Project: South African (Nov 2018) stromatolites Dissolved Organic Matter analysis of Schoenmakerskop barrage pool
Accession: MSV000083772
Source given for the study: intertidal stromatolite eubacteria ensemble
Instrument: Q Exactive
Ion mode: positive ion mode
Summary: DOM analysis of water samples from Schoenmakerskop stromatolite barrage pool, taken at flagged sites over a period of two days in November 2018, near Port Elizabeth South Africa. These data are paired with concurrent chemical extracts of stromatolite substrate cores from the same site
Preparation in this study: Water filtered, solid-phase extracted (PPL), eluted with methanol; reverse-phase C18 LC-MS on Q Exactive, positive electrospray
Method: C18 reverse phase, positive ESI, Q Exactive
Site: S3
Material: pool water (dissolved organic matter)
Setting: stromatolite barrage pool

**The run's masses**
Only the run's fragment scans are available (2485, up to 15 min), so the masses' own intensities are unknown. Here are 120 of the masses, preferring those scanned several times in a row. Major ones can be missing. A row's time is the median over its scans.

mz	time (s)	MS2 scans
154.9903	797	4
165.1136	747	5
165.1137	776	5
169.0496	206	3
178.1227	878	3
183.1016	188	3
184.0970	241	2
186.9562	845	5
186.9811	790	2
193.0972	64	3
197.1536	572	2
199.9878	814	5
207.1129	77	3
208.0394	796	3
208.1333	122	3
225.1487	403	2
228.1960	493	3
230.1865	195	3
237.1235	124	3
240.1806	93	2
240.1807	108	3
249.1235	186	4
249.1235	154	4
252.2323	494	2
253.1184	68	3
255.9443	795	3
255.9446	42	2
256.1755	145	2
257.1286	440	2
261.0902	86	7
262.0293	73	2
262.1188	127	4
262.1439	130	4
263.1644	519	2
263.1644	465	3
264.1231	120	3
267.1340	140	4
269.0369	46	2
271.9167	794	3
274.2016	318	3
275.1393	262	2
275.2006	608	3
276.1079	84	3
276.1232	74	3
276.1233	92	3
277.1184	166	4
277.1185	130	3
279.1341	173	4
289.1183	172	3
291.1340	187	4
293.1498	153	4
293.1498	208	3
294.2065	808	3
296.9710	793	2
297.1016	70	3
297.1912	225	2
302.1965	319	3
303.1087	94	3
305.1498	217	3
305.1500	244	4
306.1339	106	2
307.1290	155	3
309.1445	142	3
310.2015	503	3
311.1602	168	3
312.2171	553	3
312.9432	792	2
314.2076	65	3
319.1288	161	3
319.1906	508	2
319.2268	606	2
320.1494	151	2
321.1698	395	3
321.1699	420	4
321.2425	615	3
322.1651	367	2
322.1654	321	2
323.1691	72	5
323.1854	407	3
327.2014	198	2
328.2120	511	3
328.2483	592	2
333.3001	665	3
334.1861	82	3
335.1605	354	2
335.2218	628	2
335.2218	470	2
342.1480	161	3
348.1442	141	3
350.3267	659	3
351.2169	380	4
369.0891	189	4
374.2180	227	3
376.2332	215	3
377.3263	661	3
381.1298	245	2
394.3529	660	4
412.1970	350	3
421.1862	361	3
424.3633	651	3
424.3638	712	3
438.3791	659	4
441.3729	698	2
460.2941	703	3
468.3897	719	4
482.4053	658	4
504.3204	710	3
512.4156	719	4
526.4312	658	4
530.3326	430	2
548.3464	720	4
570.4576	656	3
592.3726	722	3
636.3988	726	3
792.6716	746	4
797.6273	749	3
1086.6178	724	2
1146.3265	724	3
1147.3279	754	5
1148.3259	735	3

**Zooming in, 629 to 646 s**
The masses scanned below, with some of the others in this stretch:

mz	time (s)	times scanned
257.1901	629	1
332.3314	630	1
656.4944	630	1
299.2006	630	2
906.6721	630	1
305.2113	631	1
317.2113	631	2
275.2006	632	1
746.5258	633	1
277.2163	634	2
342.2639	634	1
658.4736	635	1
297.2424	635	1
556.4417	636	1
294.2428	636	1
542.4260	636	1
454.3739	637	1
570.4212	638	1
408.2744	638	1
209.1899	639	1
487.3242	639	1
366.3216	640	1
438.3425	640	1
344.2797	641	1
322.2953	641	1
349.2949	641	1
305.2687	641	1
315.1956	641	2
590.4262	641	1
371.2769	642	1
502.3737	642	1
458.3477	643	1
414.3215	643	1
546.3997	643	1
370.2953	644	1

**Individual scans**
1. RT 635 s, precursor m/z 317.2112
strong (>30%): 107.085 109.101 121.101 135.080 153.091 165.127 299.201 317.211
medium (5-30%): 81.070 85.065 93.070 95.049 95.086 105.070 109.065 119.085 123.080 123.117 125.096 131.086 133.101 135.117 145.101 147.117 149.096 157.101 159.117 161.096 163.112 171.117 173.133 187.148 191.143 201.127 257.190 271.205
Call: Ion formula C20H29O3+; adduct and structure open.
Peak assignments:
317.211 precursor
299.201 C20H27O2+ loss of H2O
271.205 C19H27O+ loss of CH2O2
257.190 C18H25O+ loss of C2H4O2
201.127 C14H17O+
191.143 C13H19O+
187.148 C14H19+
173.133 C13H17+
171.117 C13H15+
165.127 C11H17O+
163.112 C11H15O+
161.096 C11H13O+
159.117 C12H15+
157.101 C12H13+
153.091 C9H13O2+
149.096 C10H13O+
147.117 C11H15+
145.101 C11H13+
135.117 C10H15+
135.080 C9H11O+
131.086 C10H11+
125.096 C8H13O+
123.117 C9H15+
119.085 C9H11+
109.101 C8H13+
109.065 C7H9O+
107.085 C8H11+
105.070 C8H9+
95.086 C7H11+
95.049 C6H7O+
93.070 C7H9+
85.065 C5H9O+
81.070 C6H9+

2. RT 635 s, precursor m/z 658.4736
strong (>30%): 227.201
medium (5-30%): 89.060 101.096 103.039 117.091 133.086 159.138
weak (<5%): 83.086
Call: C32H68NO12+; most likely C32H64O12 as [M+NH4]+. No structure assigned.
Peak assignments:
227.201 C14H27O2+
159.138 C9H19O2+
117.091 C6H13O2+
103.039 C4H7O3+
101.096 C6H13O+
89.060 C4H9O2+
Chance of each structure for C32H64O12 [M+NH4]+:
CCCCCCCCCCCC(=O)OCCOCCOCCOCCOCCOCCOCCOCCOCCOCCO, p=32%
other, p=68%

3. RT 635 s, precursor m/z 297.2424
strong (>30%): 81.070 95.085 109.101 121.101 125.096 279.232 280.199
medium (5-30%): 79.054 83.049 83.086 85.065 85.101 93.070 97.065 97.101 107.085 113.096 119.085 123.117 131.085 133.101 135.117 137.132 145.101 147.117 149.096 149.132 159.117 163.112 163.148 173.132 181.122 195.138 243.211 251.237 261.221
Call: Ion formula C18H33O3+; adduct and structure open.
Peak assignments:
279.232 C18H31O2+ loss of H2O
261.221 C18H29O+ loss of 2 H2O
251.237 C17H31O+ loss of CH2O2
243.211 C18H27+ loss of 3 H2O
195.138 C12H19O2+
181.122 C11H17O2+
163.148 C12H19+
163.112 C11H15O+
159.117 C12H15+
149.132 C11H17+
149.096 C10H13O+
147.117 C11H15+
145.101 C11H13+
137.132 C10H17+
135.117 C10H15+
131.085 C10H11+
125.096 C8H13O+
123.117 C9H15+
119.085 C9H11+
113.096 C7H13O+
109.101 C8H13+
107.085 C8H11+
97.101 C7H13+
97.065 C6H9O+
95.085 C7H11+
93.070 C7H9+
85.101 C6H13+
85.065 C5H9O+
83.086 C6H11+
83.049 C5H7O+
81.070 C6H9+
79.054 C6H7+

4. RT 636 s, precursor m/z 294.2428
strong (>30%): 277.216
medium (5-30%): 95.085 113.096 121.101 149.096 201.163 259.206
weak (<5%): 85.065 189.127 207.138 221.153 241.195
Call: C18H32NO2+; most likely C18H28O2 as [M+NH4]+. No structure assigned.
Peak assignments:
277.216 C18H29O2+ loss of NH3
259.206 C18H27O+ loss of H2O + NH3
201.163 C15H21+
149.096 C10H13O+
113.096 C7H13O+
95.085 C7H11+

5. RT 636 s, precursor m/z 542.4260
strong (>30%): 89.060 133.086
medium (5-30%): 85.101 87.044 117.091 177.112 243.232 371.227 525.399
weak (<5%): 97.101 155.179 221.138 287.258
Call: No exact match. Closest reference: Polidocanol, CCCCCCCCCCCCOCCOCCOCCOCCOCCOCCOCCOCCOCCO ([M+NH4]+ 600.4681), shifted by -58.0419 (-C3H6O). So [M+NH4]+ of C27H56O9. The formula is firmer than the structure.
Peak assignments:
525.399 C27H57O9+ loss of NH3
371.227 C16H35O9+
243.232 C15H31O2+
221.138 C10H21O5+
177.112 C8H17O4+
155.179 C11H23+
117.091 C6H13O2+
97.101 C7H13+
89.060 C4H9O2+
87.044 C4H7O2+
85.101 C6H13+

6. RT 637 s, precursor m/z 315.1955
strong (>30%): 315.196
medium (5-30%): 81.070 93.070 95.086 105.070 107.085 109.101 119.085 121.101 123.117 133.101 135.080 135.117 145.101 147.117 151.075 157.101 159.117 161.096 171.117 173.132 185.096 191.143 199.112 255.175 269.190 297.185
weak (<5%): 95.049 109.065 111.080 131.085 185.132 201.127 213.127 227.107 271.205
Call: Ion formula C20H27O3+; adduct and structure open.
Peak assignments:
315.196 precursor
297.185 C20H25O2+ loss of H2O
271.205 C19H27O+ loss of CO2
269.190 C19H25O+ loss of CH2O2
255.175 C18H23O+ loss of C2H4O2
227.107 C15H15O2+ loss of C5H12O
213.127 C15H17O+
201.127 C14H17O+
199.112 C14H15O+
191.143 C13H19O+
185.132 C14H17+
185.096 C13H13O+
173.132 C13H17+
171.117 C13H15+
161.096 C11H13O+
159.117 C12H15+
157.101 C12H13+
151.075 C9H11O2+
147.117 C11H15+
145.101 C11H13+
135.117 C10H15+
135.080 C9H11O+
131.085 C10H11+
123.117 C9H15+
119.085 C9H11+
111.080 C7H11O+
109.101 C8H13+
109.065 C7H9O+
107.085 C8H11+
105.070 C8H9+
95.086 C7H11+
95.049 C6H7O+
93.070 C7H9+
81.070 C6H9+
Chance of each structure for C20H26O3 [M+H]+:
4-Oxoretinoic acid, CC(C=CC1=C(C)C(=O)CCC1(C)C)=CC=CC(C)=CC(=O)O, p=25%
other, p=75%

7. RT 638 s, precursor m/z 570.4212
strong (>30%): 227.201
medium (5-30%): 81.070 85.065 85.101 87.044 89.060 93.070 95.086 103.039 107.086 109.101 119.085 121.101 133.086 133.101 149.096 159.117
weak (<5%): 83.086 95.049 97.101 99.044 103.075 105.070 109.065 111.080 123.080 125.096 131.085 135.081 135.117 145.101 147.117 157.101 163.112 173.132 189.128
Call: [M+NH4]+ of C28H56O10; probably CCCCCCCCCCCC(=O)OCCOCCOCCOCCOCCOCCOCCOCCO or a near isomer.
Peak assignments:
227.201 C14H27O2+
159.117 C12H15+
149.096 C10H13O+
147.117 C11H15+
145.101 C11H13+
119.085 C9H11+
109.101 C8H13+
109.065 C7H9O+
107.086 C8H11+
105.070 C8H9+
103.039 C4H7O3+
95.086 C7H11+
95.049 C6H7O+
93.070 C7H9+
89.060 C4H9O2+
87.044 C4H7O2+
85.101 C6H13+
85.065 C5H9O+
83.086 C6H11+
81.070 C6H9+

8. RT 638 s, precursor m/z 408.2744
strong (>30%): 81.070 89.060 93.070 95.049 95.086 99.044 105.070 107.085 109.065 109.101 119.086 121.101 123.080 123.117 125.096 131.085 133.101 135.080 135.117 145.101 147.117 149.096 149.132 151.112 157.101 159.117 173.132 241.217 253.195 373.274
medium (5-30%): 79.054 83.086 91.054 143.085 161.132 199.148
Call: C23H38NO5+; most likely C23H34O5 as [M+NH4]+. No structure assigned. Class: Prenol lipids.
Peak assignments:
241.217 C15H29O2+
199.148 C15H19+
173.132 C13H17+
161.132 C12H17+
159.117 C12H15+
157.101 C12H13+
151.112 C10H15O+
149.132 C11H17+
149.096 C10H13O+
147.117 C11H15+
145.101 C11H13+
143.085 C11H11+
135.117 C10H15+
135.080 C9H11O+
131.085 C10H11+
125.096 C8H13O+
123.117 C9H15+
119.086 C9H11+
109.101 C8H13+
109.065 C7H9O+
107.085 C8H11+
105.070 C8H9+
99.044 C5H7O2+
95.086 C7H11+
95.049 C6H7O+
93.070 C7H9+
91.054 C7H7+
83.086 C6H11+
81.070 C6H9+
79.054 C6H7+

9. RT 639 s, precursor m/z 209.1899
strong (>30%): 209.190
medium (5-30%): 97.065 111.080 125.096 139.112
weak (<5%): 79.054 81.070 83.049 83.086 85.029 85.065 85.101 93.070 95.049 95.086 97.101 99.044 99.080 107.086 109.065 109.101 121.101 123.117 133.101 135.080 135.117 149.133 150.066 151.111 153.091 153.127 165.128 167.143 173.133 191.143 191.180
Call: Ion formula C14H25O+; adduct and structure open.
Peak assignments:
209.190 precursor
191.180 C14H23+ loss of H2O
167.143 C11H19O+ loss of C3H6
165.128 C11H17O+ loss of C3H8
153.127 C10H17O+ loss of C4H8
151.111 C10H15O+ loss of C4H10
149.133 C11H17+ loss of C3H8O
139.112 C9H15O+ loss of C5H10
135.117 C10H15+ loss of C4H10O
125.096 C8H13O+ loss of C6H12
123.117 C9H15+ loss of C5H10O
111.080 C7H11O+ loss of C7H14
109.101 C8H13+
109.065 C7H9O+
107.086 C8H11+
99.080 C6H11O+
97.101 C7H13+
97.065 C6H9O+
95.086 C7H11+
95.049 C6H7O+
93.070 C7H9+
85.101 C6H13+
85.065 C5H9O+
83.086 C6H11+
83.049 C5H7O+
81.070 C6H9+
79.054 C6H7+

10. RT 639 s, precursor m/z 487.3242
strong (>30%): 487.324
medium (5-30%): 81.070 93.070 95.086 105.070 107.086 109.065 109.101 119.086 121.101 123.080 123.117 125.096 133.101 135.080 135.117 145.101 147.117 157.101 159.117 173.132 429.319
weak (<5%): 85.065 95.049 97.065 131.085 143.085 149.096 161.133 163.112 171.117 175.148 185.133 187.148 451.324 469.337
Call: [M+Na]+ of C24H48O8; a weak lead is CCCCCCCCCCCC(=O)OCCOCCOCCOCCOCCOCCO or something close to it. This ion alone may not settle the call.
Peak assignments:
487.324 precursor
429.319 C22H46NaO6+ loss of C2H2O2
187.148 C14H19+
185.133 C14H17+
175.148 C13H19+
173.132 C13H17+
171.117 C13H15+
163.112 C11H15O+
161.133 C12H17+
159.117 C12H15+
157.101 C12H13+
149.096 C10H13O+
147.117 C11H15+
145.101 C11H13+
143.085 C11H11+
135.117 C10H15+
135.080 C9H11O+
131.085 C10H11+
125.096 C8H13O+
123.117 C9H15+
119.086 C9H11+
109.101 C8H13+
109.065 C7H9O+
107.086 C8H11+
105.070 C8H9+
97.065 C6H9O+
95.086 C7H11+
95.049 C6H7O+
93.070 C7H9+
85.065 C5H9O+
81.070 C6H9+

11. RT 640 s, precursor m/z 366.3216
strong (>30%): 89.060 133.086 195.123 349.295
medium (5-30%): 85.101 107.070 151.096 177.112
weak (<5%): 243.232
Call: C19H44NO5+; most likely C19H40O5 as [M+NH4]+. No structure assigned. Class: Organooxygen compounds.
Peak assignments:
349.295 C19H41O5+ loss of NH3
195.123 C8H19O5+
151.096 C6H15O4+
107.070 C4H11O3+
85.101 C6H13+
Chance of each structure for C19H40O5 [M+NH4]+:
2-[2-[2-(2-undecoxyethoxy)ethoxy]ethoxy]ethanol, CCCCCCCCCCCOCCOCCOCCOCCO, p=49%
other, p=51%

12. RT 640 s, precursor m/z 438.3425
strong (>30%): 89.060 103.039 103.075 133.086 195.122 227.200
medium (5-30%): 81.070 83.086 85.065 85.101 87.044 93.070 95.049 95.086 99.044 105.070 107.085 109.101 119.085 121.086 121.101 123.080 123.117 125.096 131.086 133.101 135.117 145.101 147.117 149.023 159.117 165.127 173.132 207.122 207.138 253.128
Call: [M+NH4]+ of C22H44O7; a weak lead is CCCCCCCCCCCC(=O)OCCOCCOCCOCCOCCO or something close to it.
Peak assignments:
253.128 C10H21O7+
227.200 C14H27O2+
207.138 C13H19O2+
207.122 C9H19O5+
195.122 C8H19O5+
173.132 C13H17+
165.127 C11H17O+
159.117 C12H15+
147.117 C11H15+
145.101 C11H13+
135.117 C10H15+
131.086 C10H11+
125.096 C8H13O+
123.117 C9H15+
119.085 C9H11+
109.101 C8H13+
107.085 C8H11+
105.070 C8H9+
103.075 C5H11O2+
103.039 C4H7O3+
99.044 C5H7O2+
95.086 C7H11+
95.049 C6H7O+
93.070 C7H9+
89.060 C4H9O2+
87.044 C4H7O2+
85.101 C6H13+
85.065 C5H9O+
83.086 C6H11+
81.070 C6H9+
Chance of each structure for C22H44O7 [M+NH4]+:
CCCCCCCCCCCC(=O)OCCOCCOCCOCCOCCO, p=44%
other, p=56%

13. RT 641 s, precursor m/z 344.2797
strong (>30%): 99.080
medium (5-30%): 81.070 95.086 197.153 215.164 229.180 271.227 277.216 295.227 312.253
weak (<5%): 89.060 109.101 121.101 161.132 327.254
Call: Ion formula C19H38NO4+; adduct and structure open.
Peak assignments:
312.253 C18H34NO3+ loss of CH4O
295.227 C18H31O3+
277.216 C18H29O2+
271.227 C16H31O3+ loss of C3H7NO
229.180 C13H25O3+
215.164 C12H23O3+
197.153 C12H21O2+
161.132 C12H17+
99.080 C6H11O+
95.086 C7H11+
81.070 C6H9+

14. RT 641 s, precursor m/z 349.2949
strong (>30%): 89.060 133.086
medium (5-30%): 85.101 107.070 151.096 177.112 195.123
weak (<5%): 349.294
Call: Elutes with scan 11, and the two masses fit one molecule, C19H40O5, as [M+NH4]+ there and [M+H]+ here. That would make the ion C19H41O5+.
Peak assignments:
349.294 precursor
195.123 C8H19O5+
151.096 C6H15O4+
107.070 C4H11O3+
85.101 C6H13+

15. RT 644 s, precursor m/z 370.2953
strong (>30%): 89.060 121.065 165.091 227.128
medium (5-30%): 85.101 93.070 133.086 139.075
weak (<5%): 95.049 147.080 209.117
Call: C21H40NO4+; most likely C21H36O4 as [M+NH4]+. No structure assigned. Class: Phenol ethers.
Peak assignments:
227.128 C12H19O4+
165.091 C10H13O2+
147.080 C10H11O+
139.075 C8H11O2+
121.065 C8H9O+
93.070 C7H9+
85.101 C6H13+
Chance of each structure for C21H36O4 [M+NH4]+:
CCCCCCC(C)(C)c1ccc(OCCOCCOCCO)cc1, p=29%
other, p=71%

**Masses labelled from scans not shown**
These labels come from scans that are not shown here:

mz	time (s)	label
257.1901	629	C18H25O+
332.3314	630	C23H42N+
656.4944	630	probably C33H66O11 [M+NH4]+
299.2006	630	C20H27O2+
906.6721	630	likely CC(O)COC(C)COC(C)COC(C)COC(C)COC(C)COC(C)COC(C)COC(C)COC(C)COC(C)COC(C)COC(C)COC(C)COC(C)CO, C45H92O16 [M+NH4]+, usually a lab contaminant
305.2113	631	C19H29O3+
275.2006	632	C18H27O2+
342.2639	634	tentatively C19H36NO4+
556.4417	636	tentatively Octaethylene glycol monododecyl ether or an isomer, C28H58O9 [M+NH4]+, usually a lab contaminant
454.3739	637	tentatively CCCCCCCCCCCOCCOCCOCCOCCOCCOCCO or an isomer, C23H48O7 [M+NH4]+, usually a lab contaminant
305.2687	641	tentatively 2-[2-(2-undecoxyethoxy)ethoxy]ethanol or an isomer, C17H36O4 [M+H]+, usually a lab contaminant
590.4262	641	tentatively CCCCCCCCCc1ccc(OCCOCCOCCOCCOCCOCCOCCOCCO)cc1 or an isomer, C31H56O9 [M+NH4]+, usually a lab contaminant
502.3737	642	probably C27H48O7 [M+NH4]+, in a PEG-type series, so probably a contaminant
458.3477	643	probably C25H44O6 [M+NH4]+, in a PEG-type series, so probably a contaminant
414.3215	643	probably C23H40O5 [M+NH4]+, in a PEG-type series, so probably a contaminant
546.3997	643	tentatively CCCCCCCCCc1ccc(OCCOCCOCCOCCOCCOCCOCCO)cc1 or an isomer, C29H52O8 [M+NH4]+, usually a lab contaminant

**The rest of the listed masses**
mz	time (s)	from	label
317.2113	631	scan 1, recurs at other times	C20H29O3+ (perhaps background, or a peak's tail)
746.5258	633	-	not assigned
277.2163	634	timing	probably [M+H]+ of the molecule that gives 294.2428 (C18H28O2)
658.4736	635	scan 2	probably C32H64O12 [M+NH4]+
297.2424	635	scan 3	C18H33O3+
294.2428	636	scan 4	probably C18H28O2 [M+NH4]+
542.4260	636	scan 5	probably C27H56O9 [M+NH4]+, in a PEG-type series, so probably a contaminant
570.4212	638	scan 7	likely CCCCCCCCCCCC(=O)OCCOCCOCCOCCOCCOCCOCCOCCO or an isomer, C28H56O10 [M+NH4]+, usually a lab contaminant
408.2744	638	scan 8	probably C23H34O5 [M+NH4]+
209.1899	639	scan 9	C14H25O+
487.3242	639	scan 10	tentatively CCCCCCCCCCCC(=O)OCCOCCOCCOCCOCCOCCO or an isomer, C24H48O8 [M+Na]+, usually a lab contaminant
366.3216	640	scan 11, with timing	probably [M+NH4]+ of the molecule that gives 349.2949 (C19H40O5)
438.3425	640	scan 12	tentatively CCCCCCCCCCCC(=O)OCCOCCOCCOCCOCCO or an isomer, C22H44O7 [M+NH4]+, usually a lab contaminant
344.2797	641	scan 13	C19H38NO4+
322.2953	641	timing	probably [M+NH4]+ of the molecule that gives 305.2687 (tentatively 2-[2-(2-undecoxyethoxy)ethoxy]ethanol or an isomer), usually a lab contaminant
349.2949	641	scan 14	probably C19H40O5 [M+H]+
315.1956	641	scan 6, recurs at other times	C20H27O3+ (perhaps background, or a peak's tail)
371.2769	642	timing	probably [M+Na]+ of the molecule that gives 349.2949 (C19H40O5)
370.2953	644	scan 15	probably C21H36O4 [M+NH4]+, in a PEG-type series, so probably a contaminant

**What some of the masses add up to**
- At 636 s, 2 masses probably come from one molecule, C18H28O2: 294.2428 [M+NH4]+ and 277.2163 [M+H]+.
- At 641 s, 3 masses probably come from one molecule, C19H40O5: 349.2949 [M+H]+, 371.2769 [M+Na]+ and 366.3216 [M+NH4]+.
- At 641 s, 2 masses probably come from one molecule, tentatively 2-[2-(2-undecoxyethoxy)ethoxy]ethanol or an isomer (C17H36O4), usually a lab contaminant: 305.2687 [M+H]+ and 322.2953 [M+NH4]+.